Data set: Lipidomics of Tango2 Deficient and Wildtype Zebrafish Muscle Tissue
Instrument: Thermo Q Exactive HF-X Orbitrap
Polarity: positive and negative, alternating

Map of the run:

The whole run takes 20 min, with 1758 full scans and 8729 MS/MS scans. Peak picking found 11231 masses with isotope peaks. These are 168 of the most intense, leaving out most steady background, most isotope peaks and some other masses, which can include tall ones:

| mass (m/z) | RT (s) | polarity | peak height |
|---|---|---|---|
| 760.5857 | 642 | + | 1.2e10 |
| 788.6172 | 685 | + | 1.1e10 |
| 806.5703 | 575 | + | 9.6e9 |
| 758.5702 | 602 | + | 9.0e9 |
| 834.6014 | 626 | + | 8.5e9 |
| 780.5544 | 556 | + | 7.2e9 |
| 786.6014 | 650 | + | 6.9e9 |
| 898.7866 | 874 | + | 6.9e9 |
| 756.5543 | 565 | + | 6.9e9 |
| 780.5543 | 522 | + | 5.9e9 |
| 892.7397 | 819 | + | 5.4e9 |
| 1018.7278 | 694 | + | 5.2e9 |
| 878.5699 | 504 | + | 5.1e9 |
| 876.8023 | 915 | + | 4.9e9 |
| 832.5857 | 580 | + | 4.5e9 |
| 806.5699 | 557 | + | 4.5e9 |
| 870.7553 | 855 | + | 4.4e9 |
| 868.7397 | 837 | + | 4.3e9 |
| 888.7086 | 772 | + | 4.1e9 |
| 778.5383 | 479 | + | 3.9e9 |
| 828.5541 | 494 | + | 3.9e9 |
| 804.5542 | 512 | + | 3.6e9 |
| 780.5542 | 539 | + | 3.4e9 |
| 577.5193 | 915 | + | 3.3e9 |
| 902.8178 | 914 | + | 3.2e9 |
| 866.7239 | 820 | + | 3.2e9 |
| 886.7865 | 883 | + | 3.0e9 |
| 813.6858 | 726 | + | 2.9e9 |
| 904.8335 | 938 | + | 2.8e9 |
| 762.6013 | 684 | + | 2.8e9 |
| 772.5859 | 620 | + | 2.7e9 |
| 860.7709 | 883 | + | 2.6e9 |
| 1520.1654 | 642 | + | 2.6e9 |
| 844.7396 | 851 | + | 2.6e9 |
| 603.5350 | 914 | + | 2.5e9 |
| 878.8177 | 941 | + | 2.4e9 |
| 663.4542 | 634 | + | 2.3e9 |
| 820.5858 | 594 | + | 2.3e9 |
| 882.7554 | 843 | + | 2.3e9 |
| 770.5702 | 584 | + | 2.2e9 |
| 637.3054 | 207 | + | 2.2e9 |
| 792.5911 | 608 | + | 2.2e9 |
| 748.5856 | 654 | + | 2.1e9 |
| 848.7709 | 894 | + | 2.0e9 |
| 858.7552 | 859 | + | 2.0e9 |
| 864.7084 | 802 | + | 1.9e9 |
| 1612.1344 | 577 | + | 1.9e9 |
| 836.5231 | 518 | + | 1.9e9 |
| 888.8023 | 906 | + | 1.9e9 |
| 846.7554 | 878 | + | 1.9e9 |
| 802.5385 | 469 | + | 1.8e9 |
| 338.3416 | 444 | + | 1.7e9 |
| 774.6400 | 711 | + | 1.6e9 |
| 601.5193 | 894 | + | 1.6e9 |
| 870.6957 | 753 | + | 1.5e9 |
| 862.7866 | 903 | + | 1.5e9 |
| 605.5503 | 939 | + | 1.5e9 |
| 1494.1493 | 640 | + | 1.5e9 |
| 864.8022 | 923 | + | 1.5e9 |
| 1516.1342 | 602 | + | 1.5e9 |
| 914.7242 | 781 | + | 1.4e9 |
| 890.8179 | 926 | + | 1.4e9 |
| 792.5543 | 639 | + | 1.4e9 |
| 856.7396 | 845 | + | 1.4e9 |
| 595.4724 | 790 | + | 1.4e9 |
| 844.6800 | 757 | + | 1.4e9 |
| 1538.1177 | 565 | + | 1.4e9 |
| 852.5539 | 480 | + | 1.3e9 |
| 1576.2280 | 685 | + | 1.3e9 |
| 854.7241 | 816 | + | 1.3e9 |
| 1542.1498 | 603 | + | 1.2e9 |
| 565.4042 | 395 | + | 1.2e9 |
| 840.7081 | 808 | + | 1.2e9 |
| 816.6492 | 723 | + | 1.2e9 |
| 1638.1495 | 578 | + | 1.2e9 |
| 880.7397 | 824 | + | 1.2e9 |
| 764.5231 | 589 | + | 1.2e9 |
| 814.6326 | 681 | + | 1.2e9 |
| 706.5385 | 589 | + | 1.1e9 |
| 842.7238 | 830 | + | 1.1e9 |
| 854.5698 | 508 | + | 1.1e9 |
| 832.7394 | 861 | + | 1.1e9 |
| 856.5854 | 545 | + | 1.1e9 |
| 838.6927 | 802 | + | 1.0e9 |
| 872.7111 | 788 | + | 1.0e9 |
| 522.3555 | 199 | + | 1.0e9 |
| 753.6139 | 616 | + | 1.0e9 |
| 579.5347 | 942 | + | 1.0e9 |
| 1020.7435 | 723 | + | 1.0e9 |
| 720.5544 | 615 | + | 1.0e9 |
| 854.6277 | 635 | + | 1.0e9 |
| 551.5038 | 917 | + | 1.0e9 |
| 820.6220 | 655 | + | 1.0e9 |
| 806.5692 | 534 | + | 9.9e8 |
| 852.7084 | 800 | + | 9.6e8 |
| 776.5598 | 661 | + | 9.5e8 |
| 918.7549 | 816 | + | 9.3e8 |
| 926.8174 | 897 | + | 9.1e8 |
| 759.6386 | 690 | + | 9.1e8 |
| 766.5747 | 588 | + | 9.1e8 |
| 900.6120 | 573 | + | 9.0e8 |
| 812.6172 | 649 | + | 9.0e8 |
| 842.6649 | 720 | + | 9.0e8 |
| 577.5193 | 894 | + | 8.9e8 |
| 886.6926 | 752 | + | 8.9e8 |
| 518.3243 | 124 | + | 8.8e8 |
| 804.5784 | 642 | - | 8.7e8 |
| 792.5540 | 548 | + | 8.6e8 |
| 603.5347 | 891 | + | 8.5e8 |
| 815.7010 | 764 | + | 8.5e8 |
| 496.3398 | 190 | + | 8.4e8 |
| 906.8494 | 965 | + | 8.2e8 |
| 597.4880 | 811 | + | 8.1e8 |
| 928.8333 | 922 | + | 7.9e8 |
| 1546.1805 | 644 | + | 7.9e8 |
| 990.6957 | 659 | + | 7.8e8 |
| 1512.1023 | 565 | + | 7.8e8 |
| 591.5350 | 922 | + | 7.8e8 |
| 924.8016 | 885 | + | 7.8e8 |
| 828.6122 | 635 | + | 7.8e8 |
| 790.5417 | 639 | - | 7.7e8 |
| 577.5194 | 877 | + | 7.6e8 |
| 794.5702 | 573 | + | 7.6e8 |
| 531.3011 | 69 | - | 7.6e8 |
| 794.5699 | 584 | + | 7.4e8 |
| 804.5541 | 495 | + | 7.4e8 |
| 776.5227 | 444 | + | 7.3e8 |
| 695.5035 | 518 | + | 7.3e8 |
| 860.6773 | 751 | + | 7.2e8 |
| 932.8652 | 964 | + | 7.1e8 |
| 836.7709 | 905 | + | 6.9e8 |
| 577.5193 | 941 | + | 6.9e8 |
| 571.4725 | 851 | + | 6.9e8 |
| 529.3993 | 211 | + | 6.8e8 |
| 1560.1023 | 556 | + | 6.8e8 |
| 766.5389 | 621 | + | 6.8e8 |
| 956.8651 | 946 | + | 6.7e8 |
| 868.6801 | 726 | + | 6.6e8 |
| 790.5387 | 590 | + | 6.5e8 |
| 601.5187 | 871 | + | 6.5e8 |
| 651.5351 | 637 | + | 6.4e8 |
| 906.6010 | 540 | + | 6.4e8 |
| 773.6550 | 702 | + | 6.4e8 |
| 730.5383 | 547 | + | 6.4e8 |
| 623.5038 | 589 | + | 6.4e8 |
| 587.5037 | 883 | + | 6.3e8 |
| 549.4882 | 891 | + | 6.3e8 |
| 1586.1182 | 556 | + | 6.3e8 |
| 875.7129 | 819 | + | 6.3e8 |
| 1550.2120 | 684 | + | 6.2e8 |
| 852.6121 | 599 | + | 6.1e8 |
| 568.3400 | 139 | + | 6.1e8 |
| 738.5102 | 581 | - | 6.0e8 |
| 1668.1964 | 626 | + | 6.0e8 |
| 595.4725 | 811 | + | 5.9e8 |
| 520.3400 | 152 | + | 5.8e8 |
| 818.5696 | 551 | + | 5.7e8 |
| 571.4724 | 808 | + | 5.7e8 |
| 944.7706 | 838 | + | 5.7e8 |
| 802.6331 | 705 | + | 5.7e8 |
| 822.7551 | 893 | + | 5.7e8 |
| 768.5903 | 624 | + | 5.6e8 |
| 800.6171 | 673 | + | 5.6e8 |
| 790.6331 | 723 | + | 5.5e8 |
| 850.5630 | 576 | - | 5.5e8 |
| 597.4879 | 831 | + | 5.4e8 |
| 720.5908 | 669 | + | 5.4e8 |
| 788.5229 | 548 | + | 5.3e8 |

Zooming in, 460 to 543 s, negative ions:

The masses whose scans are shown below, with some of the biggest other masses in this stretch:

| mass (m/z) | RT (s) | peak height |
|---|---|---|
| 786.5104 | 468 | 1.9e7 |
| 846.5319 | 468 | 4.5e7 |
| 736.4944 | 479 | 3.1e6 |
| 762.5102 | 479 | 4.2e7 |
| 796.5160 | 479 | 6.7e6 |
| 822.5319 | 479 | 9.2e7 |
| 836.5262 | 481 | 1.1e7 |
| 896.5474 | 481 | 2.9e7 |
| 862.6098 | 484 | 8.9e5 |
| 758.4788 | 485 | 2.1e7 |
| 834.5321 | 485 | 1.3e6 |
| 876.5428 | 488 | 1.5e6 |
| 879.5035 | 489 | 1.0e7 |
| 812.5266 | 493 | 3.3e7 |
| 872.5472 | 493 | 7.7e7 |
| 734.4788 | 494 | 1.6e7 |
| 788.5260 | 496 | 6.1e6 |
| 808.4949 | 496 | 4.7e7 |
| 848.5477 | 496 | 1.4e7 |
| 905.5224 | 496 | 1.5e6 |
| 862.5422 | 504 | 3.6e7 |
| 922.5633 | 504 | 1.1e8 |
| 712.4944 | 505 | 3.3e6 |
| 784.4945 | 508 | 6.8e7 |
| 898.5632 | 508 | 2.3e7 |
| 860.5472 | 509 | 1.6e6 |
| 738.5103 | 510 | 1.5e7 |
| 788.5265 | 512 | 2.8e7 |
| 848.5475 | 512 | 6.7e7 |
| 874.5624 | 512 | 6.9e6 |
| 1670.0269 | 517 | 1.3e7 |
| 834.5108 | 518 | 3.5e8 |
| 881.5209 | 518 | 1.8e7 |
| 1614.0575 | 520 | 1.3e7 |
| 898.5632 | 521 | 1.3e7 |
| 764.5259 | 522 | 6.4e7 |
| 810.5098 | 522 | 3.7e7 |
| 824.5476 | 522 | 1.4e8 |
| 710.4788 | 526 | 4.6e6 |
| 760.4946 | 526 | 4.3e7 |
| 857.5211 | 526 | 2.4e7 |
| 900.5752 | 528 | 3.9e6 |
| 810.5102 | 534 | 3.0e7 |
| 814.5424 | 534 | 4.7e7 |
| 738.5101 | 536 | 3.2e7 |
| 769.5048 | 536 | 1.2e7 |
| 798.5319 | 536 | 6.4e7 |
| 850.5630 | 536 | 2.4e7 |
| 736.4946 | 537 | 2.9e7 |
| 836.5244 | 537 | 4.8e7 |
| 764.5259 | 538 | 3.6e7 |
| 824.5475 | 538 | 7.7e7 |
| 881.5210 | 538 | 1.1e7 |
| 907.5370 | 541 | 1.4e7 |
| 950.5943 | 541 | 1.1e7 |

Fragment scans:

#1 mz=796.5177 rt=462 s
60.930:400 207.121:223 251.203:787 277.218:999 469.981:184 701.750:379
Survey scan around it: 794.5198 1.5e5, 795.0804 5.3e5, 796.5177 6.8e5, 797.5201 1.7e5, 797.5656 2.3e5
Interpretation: Best ion formula, uncertain: C43H75NO10P-. A better scan would help confirm this.
Peak formulas, by exact mass: 251.203 C16H27O2-; 277.218 C18H29O2-

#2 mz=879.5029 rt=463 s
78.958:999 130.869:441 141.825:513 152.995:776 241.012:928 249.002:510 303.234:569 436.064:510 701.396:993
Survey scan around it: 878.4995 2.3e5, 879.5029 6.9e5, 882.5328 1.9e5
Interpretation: Best ion formula, uncertain: C47H76O13P-.

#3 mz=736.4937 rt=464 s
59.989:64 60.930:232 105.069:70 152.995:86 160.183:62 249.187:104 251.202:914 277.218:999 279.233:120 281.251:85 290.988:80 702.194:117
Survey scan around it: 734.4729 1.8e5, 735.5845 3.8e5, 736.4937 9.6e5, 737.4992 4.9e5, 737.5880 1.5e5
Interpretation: Likely formula C41H72NO8P ([M-H]-, ion C41H71NO8P-).

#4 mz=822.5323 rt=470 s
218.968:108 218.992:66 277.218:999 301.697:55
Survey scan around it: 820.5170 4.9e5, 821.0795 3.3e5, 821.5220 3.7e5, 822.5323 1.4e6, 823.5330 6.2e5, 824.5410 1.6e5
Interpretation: A weak lead: PE 38:6, C43H74NO8P, [M+CH3COO]-. Another ion of the same compound would help confirm this.
Peak formulas, by exact mass: 218.992 C3H8O9P-; 277.218 C18H29O2-

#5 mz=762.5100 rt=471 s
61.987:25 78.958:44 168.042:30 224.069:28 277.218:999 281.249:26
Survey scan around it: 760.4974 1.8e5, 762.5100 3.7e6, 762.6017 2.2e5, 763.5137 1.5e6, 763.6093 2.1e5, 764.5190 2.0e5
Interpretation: Appears at about the same time as scan 4, and the two masses fit one molecule, C43H74NO8P, as [M+CH3COO]- there and [M-H]- here. The ion is then C43H73NO8P-.
Possible structures for C43H74NO8P [M-H]- (probability): CCC=CCC=CCC=CCCCCCCCC(=O)OCC(COP(=O)(O)OCCN(C)C)OC(=O)CCCCC=CCC=CCC=CCCCCC (0.11); something else (0.89)
Peak formulas, by exact mass: 277.218 C18H29O2-

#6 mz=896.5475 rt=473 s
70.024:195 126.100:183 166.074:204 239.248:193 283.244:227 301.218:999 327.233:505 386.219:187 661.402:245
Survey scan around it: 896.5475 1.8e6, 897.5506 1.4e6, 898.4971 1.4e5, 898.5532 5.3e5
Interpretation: Likely formula C49H76NO8P ([M+CH3COO]-, ion C51H79NO10P-). A better scan would help confirm this.
Peak formulas, by exact mass: 283.244 C21H31-; 301.218 C20H29O2-; 327.233 C15H36O5P-; 386.219 C19H32NO7-; 661.402 C40H55NO7-•

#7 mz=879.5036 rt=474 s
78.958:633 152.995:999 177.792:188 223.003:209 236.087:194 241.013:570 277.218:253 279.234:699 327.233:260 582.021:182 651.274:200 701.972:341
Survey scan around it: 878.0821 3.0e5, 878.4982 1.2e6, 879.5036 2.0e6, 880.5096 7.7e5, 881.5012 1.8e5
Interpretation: Composition C47H76O13P-; not identified further. A better scan would help confirm this.

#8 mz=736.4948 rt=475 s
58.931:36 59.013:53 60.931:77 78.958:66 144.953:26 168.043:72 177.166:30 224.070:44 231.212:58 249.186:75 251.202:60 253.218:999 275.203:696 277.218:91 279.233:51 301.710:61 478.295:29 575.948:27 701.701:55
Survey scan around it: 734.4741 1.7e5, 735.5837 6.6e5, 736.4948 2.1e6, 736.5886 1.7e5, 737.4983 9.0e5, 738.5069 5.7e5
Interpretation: Likely formula C41H72NO8P ([M-H]-, ion C41H71NO8P-). Class: Glycerophospholipids.
Possible structures for C41H72NO8P [M-H]- (probability): CCC=CCC=CCC=CCC=CCCCCC(=O)OC(COC(=O)CCCCCCCC=CCCCCCC)COP(=O)(O)OCCN(C)C (0.25); CCC=CCC=CCC=CCC=CCCCCC(=O)OCC(COP(=O)(O)OCCN(C)C)OC(=O)CCCCCCCC=CCCCCCC (0.12); something else (0.63)
Peak formulas, by exact mass: 224.070 C7H15NO5P-; 231.212 C17H27-; 249.186 C16H25O2-; 251.202 C16H27O2-; 253.218 C16H29O2-; 275.203 C18H27O2-; 277.218 C18H29O2-

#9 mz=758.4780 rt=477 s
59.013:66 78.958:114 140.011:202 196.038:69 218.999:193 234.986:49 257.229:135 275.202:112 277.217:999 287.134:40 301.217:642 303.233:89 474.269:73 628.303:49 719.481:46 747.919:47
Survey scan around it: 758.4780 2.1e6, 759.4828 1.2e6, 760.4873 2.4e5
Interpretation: Best ion formula, uncertain: C41H70NNaO8P-. Another ion of the same compound would help confirm this.
Peak formulas, by exact mass: 140.011 C6H4O4-•; 257.229 C19H29-; 275.202 C18H27O2-; 301.217 C18H30NaO2-; 303.233 C20H31O2-

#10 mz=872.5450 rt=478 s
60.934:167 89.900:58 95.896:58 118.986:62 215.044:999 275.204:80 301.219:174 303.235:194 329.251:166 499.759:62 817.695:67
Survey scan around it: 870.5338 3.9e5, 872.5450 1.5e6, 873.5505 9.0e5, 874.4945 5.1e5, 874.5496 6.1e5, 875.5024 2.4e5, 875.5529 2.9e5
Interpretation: Best ion formula, uncertain: C49H79NO10P-.
Peak formulas, by exact mass: 215.044 C8H9NO6-•; 301.219 C20H29O2-; 303.235 C20H31O2-; 329.251 C22H33O2-

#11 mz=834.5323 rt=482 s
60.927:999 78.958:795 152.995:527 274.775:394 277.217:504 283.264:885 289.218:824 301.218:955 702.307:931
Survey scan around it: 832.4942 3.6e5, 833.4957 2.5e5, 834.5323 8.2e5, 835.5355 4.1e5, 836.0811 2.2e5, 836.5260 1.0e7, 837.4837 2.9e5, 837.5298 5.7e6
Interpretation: Best ion formula, uncertain: C46H77NO10P-. A better scan would help confirm this.

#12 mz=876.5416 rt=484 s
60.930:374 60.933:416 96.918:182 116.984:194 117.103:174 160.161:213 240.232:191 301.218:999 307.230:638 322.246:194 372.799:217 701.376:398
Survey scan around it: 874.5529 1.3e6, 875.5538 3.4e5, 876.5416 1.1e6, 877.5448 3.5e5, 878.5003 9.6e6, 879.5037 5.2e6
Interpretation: Best ion formula, uncertain: C48H79NO11P-. A better scan would help confirm this.

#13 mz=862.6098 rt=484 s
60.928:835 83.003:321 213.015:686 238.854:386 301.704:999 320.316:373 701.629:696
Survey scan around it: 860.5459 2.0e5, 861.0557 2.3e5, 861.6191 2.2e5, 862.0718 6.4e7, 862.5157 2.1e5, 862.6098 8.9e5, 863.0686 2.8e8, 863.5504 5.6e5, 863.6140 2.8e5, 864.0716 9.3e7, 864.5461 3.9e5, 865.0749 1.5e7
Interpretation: Best ion formula, uncertain: C46H88NO11S-. The spectrum may be mixed.

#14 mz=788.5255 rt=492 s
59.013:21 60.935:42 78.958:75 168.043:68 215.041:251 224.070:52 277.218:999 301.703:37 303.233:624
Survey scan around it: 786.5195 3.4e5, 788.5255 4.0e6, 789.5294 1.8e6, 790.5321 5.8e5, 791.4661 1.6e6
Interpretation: Best ion formula, uncertain: C45H75NO8P-. Another ion of the same compound would help confirm this.
Peak formulas, by exact mass: 224.070 C7H15NO5P-; 277.218 C18H29O2-; 303.233 C20H31O2-

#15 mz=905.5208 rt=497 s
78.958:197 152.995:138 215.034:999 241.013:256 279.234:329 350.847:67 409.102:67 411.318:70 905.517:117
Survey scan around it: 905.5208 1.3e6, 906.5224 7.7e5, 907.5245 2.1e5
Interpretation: Likely formula C49H79O13P ([M-H]-, ion C49H78O13P-).
Peak formulas, by exact mass: 215.034 C5H12O7P-; 241.013 C6H10O8P-; 279.234 C18H31O2-; 905.517 precursor

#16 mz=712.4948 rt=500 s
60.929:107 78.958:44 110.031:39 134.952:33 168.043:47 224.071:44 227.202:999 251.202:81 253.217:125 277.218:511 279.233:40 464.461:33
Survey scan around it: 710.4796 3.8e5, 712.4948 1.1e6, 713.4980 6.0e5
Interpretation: Composition C39H71NO8P-; not identified further.

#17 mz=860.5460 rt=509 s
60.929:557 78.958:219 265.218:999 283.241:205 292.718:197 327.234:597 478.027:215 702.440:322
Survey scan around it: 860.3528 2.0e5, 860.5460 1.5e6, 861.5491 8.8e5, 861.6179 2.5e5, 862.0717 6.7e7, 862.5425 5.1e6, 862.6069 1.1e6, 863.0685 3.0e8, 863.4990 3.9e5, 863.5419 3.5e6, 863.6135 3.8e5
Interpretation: Best ion formula, uncertain: C48H79NO10P-. A better scan would help confirm this.
Peak formulas, by exact mass: 265.218 C17H29O2-; 327.234 C22H31O2-; 702.440 C36H65NO10P-

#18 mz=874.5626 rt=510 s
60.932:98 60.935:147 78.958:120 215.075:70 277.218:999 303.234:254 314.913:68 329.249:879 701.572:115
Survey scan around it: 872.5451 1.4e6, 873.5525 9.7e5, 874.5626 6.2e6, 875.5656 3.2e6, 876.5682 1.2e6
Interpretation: Likely formula C48H80NO8P ([M+HCOO]-, ion C49H81NO10P-).
Peak formulas, by exact mass: 277.218 C18H29O2-; 303.234 C20H31O2-; 329.249 C22H33O2-

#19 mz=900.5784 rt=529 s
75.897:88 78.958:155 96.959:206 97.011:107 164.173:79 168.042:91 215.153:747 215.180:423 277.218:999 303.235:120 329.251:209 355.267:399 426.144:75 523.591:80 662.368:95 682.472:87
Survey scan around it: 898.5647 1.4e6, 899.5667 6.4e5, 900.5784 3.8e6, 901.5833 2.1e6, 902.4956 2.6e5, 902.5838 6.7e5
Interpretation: Probably PC 42:9, C50H82NO8P, as [M+HCOO]-.
Peak formulas, by exact mass: 277.218 C18H29O2-; 303.235 C20H31O2-; 329.251 C22H33O2-; 355.267 C24H35O2-

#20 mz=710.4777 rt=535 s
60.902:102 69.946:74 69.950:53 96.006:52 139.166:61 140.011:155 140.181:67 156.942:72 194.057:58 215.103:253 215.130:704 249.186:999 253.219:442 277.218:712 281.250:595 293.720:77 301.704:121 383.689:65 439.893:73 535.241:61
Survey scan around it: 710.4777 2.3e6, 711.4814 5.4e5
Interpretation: phosphatidylethanolamine; PE 34:4; C39H70NO8P; [M-H]-.
Peak formulas, by exact mass: 140.011 C6H4O4-•; 215.130 C11H19O4-; 249.186 C16H25O2-; 253.219 C16H29O2-; 277.218 C18H29O2-; 281.250 C18H33O2-

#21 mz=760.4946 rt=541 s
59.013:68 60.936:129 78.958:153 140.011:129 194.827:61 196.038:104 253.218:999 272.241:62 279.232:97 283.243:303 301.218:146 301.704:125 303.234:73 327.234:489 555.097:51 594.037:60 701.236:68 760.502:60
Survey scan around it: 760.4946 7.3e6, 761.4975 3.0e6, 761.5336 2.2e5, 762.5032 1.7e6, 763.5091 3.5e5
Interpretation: The fragments point to phosphatidylethanolamine: PE 16:1_22:6, C43H72NO8P, [M-H]-.
Peak formulas, by exact mass: 140.011 C6H4O4-•; 196.038 C5H11NO5P-; 253.218 C16H29O2-; 272.241 C19H30N-; 283.243 C21H31-; 301.218 C20H29O2-; 303.234 C20H31O2-; 327.234 C22H31O2-; 760.502 precursor

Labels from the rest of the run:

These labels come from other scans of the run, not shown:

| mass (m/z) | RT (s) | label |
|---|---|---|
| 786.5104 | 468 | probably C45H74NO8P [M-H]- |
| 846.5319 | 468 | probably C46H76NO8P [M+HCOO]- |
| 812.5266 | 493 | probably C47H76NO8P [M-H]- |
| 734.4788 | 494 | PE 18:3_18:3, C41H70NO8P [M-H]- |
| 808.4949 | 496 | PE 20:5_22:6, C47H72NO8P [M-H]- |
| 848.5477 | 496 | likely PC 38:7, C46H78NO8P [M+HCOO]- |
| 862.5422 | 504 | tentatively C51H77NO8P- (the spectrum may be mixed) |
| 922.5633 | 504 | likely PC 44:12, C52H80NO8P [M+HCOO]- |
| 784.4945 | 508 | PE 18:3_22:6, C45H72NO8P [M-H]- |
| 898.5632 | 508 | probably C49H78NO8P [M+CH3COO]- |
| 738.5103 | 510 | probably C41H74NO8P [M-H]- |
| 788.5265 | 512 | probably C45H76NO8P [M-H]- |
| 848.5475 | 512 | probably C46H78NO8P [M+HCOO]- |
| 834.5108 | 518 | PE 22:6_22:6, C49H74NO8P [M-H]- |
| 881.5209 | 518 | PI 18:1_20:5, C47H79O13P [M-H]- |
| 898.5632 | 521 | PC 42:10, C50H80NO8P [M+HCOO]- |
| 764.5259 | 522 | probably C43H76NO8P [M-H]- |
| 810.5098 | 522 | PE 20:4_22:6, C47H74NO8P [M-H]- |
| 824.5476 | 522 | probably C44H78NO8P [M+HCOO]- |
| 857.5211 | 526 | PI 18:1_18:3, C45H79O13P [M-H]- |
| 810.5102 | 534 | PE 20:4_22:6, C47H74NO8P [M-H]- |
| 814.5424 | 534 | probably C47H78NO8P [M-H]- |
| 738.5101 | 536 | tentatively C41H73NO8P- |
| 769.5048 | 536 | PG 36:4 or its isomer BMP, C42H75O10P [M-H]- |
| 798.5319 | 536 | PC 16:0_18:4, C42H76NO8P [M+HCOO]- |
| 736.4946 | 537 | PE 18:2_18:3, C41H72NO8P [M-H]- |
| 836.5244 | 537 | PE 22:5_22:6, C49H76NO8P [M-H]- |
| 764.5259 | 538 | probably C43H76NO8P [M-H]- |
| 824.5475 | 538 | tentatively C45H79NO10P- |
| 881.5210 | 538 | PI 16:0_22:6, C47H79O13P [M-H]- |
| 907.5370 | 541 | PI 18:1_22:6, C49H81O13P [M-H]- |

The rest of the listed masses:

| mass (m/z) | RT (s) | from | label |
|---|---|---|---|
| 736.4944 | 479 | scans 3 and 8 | probably C41H72NO8P [M-H]- |
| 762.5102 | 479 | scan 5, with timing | probably [M-H]- of the molecule that gives 822.5319 (tentatively PE 38:6) |
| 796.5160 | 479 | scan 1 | tentatively C43H75NO10P- |
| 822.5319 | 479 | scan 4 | tentatively PE 38:6, C43H74NO8P [M+CH3COO]- |
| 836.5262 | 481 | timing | probably [M-H]- of the molecule that gives 896.5474 (C49H76NO8P) |
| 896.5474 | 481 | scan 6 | probably C49H76NO8P [M+CH3COO]- |
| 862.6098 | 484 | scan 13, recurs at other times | tentatively C46H88NO11S- (the spectrum may be mixed) (perhaps background, or a peak's tail) |
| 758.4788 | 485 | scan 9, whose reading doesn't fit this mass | not assigned |
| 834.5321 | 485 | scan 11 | tentatively C46H77NO10P- |
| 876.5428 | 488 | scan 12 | tentatively C48H79NO11P- |
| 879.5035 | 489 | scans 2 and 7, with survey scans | probably an isotope peak of 878.5001, and not the ion that its scan alone suggests |
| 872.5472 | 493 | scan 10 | tentatively C49H79NO10P- |
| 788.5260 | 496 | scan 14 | tentatively C45H75NO8P- |
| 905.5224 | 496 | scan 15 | probably C49H79O13P [M-H]- |
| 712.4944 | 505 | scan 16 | probably C39H71NO8P- |
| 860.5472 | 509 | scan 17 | tentatively C48H79NO10P- |
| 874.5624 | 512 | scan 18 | probably C48H80NO8P [M+HCOO]- |
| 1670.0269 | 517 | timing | probably [2M-H]- of the molecule that gives 834.5108 (PE 22:6_22:6) |
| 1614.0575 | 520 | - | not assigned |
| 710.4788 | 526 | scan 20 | PE 34:4, C39H70NO8P [M-H]- |
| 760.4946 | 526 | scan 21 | PE 16:1_22:6, C43H72NO8P [M-H]- |
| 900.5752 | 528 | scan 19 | likely PC 42:9, C50H82NO8P [M+HCOO]- |
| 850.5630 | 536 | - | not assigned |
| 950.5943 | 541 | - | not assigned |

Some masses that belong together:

- At 479 s, 2 masses probably come from one molecule, tentatively PE 38:6 (C43H74NO8P): 822.5319 [M+CH3COO]- and 762.5102 [M-H]-.
- At 481 s, 2 masses probably come from one molecule, C49H76NO8P: 896.5474 [M+CH3COO]- and 836.5262 [M-H]-.
- At 518 s, 2 masses probably come from one molecule, PE 22:6_22:6 (C49H74NO8P): 834.5108 [M-H]- and 1670.0269 [2M-H]-.